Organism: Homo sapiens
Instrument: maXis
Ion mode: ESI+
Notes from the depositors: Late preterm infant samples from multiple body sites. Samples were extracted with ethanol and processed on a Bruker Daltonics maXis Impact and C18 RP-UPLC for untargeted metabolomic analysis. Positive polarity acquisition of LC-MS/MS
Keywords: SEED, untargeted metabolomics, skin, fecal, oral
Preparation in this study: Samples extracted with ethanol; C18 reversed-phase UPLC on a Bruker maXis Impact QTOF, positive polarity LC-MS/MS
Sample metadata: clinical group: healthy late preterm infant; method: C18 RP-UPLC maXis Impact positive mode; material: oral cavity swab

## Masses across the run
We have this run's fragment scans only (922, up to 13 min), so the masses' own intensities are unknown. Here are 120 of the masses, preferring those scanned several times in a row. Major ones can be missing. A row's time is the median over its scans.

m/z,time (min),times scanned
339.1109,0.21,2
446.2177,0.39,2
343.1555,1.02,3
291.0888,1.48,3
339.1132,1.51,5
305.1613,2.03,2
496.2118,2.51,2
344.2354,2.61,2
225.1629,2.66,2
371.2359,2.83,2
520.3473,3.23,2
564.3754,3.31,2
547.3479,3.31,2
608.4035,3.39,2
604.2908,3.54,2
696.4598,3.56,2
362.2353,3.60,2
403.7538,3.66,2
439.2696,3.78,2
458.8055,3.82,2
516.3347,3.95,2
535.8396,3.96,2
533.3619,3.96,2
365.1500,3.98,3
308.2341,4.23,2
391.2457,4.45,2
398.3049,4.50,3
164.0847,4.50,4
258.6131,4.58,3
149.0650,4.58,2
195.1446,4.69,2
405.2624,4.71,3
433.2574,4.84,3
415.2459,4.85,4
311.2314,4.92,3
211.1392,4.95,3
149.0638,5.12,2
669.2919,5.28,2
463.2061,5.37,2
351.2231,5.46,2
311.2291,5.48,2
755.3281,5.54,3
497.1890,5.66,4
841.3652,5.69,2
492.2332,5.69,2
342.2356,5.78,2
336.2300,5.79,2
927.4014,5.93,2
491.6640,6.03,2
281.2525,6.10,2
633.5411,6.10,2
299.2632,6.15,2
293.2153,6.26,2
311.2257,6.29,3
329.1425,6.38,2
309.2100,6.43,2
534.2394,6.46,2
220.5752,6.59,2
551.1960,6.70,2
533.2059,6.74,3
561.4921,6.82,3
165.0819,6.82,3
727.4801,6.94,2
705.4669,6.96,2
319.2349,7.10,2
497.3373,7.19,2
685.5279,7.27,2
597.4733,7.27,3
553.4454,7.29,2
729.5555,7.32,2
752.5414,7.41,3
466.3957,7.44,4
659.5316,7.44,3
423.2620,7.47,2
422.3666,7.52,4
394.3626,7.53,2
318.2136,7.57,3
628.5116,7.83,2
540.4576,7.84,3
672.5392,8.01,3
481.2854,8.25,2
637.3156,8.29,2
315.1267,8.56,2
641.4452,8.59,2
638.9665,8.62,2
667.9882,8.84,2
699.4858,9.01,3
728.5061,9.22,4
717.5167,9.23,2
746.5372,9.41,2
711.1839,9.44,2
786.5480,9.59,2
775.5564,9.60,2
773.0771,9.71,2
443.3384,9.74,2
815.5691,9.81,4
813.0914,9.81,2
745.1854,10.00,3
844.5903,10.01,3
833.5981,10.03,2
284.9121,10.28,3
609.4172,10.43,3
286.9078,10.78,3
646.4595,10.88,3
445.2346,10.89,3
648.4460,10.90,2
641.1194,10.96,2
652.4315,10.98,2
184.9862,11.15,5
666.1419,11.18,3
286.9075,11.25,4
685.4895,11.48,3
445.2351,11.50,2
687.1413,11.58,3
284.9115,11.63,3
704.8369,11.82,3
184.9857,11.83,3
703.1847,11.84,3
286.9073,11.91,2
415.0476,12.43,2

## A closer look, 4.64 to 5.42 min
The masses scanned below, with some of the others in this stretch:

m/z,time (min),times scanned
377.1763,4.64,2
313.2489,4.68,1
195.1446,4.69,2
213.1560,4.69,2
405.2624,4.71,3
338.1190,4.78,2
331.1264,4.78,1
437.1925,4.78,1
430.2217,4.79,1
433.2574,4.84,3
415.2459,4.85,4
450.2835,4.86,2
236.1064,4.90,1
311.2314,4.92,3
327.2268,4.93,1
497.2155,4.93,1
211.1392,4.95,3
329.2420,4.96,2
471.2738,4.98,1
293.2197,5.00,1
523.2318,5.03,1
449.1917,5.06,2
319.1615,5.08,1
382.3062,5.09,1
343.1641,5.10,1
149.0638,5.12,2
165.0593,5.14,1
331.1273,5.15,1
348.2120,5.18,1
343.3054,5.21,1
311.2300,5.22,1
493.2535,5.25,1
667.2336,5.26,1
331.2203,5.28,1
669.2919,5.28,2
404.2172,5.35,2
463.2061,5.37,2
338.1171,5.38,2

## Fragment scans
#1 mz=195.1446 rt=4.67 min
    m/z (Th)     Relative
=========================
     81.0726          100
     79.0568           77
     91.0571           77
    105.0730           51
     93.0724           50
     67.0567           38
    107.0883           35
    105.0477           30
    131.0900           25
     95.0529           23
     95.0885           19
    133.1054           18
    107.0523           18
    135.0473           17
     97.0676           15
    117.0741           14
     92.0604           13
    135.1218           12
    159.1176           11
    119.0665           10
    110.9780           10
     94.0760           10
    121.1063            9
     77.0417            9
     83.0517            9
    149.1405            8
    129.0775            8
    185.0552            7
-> Low-mass fragments fit 149.1405 C5H17N4O+.

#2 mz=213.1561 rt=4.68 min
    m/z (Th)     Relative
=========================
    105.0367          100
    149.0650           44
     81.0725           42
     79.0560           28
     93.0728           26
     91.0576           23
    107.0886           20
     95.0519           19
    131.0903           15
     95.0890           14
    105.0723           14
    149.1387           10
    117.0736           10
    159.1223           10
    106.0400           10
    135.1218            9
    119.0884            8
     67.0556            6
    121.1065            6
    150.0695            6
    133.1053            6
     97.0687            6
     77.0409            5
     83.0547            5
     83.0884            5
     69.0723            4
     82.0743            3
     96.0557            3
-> Mass differences fit CH2O2 + H2O to 149.1387. Low-mass fragments fit 149.1387 C5H17N4O+.

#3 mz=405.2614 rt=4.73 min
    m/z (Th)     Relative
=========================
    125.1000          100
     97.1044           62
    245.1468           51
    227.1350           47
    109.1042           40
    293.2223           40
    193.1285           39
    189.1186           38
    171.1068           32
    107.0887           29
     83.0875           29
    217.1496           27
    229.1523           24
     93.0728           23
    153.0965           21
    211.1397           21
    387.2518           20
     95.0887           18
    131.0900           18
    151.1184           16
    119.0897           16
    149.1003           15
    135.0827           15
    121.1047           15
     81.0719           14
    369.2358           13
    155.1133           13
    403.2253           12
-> Mass differences fit H2O to 387.2518. Low-mass fragments fit 83.0875 C6H11+, 81.0719 C6H9+.

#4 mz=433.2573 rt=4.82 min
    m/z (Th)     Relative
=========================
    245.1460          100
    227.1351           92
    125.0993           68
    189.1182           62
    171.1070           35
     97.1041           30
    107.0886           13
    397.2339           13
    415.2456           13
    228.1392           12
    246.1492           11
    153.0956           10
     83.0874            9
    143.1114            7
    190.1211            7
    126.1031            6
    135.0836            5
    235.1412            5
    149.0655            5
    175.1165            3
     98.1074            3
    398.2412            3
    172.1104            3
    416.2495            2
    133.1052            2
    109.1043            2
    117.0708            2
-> Mass differences fit H2O to 415.2456, 2 H2O to 397.2339. Low-mass fragments fit 83.0874 C6H11+.

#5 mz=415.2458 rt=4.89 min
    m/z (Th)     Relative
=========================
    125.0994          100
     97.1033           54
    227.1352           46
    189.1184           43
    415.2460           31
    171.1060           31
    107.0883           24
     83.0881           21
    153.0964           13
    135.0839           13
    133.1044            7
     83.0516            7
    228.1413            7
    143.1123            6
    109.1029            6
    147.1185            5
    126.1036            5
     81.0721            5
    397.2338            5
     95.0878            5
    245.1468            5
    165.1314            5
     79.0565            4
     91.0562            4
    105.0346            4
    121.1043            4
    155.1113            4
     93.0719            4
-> Tentative composition C23H36NaO5+. This ion alone may not settle the call. Much of the strong signal is not assigned to this ion.

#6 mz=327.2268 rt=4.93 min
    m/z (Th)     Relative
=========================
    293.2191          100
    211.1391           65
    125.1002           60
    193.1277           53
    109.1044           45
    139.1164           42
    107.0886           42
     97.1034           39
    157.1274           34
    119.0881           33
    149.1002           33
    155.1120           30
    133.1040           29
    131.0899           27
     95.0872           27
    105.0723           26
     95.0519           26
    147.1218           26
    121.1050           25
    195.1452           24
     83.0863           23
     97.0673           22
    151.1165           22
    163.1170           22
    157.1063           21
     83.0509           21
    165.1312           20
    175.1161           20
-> Low-mass fragments fit 95.0872 C7H11+, 83.0863 C6H11+, 83.0509 C5H7O+.

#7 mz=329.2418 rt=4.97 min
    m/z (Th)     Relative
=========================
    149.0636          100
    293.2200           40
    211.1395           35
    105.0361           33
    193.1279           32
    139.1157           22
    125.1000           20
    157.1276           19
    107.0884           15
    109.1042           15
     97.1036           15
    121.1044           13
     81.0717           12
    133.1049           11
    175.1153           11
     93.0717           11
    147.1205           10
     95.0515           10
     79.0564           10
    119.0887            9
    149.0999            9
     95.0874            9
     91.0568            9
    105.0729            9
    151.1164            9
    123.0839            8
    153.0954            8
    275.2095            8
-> Mass differences fit 2 H2O to 293.2200. Low-mass fragments fit 95.0874 C7H11+, 93.0717 C7H9+, 81.0717 C6H9+.

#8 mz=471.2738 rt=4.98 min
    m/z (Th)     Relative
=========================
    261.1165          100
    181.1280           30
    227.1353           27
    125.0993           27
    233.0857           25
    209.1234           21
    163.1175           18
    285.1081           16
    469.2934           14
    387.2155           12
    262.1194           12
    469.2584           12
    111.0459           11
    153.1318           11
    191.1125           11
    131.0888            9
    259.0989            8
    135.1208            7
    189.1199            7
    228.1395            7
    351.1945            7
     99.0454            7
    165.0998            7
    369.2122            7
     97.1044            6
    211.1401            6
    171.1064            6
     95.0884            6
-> Tentative composition C26H40NaO6+. This ion alone may not settle the call. Much of the strong signal is not assigned to this ion.

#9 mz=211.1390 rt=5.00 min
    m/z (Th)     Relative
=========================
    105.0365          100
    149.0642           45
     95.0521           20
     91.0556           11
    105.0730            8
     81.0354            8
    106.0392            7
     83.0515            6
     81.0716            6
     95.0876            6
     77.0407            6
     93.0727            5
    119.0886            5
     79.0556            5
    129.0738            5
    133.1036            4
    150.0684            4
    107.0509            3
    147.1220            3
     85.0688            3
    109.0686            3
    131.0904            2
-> Not annotated.

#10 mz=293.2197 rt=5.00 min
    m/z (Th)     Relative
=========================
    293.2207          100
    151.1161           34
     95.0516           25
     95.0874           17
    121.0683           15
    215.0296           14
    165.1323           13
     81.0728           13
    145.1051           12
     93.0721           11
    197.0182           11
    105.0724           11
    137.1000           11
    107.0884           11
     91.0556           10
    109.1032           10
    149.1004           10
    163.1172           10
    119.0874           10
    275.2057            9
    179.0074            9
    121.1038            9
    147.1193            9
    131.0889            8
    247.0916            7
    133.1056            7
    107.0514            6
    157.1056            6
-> Low-mass fragments fit 109.1032 C8H13+, 95.0874 C7H11+.

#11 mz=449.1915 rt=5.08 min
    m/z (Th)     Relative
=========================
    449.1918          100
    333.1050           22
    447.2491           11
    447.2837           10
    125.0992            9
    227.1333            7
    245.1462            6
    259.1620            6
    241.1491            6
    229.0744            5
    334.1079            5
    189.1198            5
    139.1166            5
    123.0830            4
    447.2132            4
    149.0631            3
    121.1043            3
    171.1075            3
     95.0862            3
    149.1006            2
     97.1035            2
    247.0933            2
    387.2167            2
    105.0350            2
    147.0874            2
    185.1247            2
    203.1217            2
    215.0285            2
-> Low-mass fragments fit 95.0862 C7H11+.

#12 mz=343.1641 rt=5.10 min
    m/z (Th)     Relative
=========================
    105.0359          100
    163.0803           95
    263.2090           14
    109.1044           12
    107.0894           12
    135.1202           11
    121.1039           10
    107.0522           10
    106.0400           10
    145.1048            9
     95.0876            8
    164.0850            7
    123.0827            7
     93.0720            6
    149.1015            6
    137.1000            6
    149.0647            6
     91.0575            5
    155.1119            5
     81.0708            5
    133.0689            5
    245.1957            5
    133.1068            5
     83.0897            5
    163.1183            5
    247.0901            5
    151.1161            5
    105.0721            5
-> Mass differences fit SO3 to 263.2090. Low-mass fragments fit 81.0708 C6H9+.

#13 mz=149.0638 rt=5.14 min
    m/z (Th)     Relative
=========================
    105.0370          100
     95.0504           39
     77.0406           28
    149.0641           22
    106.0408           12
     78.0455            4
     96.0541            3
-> Ranked ion formulas (unconfirmed): C6H13O2S+ 0.60. If C6H13O2S+: fragment formulas: 105.0370 C4H9OS+, 95.0504 C6H7O+.

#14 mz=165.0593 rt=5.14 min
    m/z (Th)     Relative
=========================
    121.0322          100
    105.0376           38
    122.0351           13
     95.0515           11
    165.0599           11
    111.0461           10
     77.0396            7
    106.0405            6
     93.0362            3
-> Mass differences fit C2H4O2 to 105.0376. Ranked ion formulas (unconfirmed): C6H13O3S+ 0.34.

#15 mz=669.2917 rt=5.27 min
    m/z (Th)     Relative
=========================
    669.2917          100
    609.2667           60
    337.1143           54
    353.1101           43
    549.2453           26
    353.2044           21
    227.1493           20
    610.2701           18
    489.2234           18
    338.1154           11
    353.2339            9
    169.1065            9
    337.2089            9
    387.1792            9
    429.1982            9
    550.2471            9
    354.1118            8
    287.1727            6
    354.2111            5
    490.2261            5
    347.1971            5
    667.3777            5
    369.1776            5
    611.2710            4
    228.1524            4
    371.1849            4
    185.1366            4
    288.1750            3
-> Mass differences fit C2H4O2 to 609.2667, C6H12O6 to 489.2234.

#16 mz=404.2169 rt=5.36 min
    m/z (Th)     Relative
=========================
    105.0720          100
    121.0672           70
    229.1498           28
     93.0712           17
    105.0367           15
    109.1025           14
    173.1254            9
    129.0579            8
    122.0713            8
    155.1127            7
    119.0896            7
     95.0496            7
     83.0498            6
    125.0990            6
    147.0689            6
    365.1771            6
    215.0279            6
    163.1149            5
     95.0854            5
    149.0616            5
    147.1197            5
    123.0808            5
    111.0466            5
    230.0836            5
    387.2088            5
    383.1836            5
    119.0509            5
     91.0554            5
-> Low-mass fragments fit 109.1025 C8H13+, 93.0712 C7H9+.

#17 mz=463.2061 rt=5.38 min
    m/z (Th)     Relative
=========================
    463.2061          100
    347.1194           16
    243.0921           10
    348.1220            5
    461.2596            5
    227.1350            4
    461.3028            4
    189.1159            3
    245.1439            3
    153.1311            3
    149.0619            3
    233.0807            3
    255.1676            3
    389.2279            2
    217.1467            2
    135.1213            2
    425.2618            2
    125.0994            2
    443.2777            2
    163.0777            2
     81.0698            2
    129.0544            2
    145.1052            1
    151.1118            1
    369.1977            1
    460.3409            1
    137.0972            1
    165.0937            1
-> Not annotated.

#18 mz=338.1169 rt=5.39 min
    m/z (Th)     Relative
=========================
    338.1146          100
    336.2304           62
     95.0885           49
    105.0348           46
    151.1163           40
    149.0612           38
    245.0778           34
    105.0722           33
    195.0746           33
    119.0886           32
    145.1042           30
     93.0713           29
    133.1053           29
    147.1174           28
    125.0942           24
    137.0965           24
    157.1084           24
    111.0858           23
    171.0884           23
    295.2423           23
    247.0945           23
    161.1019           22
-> Tentative composition C16H15F2N5Na+. A better scan would help confirm this.

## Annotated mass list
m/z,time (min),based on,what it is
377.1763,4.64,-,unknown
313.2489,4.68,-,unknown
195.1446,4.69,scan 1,unknown
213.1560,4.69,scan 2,unknown
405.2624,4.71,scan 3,unknown
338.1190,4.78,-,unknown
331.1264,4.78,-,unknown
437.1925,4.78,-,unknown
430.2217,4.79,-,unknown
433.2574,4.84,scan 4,unknown
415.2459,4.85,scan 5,tentatively C23H36NaO5+ (the spectrum may be mixed)
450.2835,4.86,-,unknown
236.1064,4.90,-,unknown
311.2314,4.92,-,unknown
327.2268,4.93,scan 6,unknown
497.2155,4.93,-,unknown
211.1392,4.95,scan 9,unknown
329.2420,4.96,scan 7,unknown
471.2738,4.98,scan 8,tentatively C26H40NaO6+ (the spectrum may be mixed)
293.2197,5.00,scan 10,unknown
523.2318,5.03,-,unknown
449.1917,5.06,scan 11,unknown
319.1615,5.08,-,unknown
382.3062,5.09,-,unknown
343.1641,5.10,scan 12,unknown
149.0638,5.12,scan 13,unknown
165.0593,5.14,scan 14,unknown
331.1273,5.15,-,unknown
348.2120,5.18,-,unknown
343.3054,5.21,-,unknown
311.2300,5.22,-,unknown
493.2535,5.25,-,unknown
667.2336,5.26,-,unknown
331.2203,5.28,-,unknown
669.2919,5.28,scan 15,unknown
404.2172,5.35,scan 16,unknown
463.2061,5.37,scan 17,unknown
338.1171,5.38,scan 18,tentatively C16H15F2N5Na+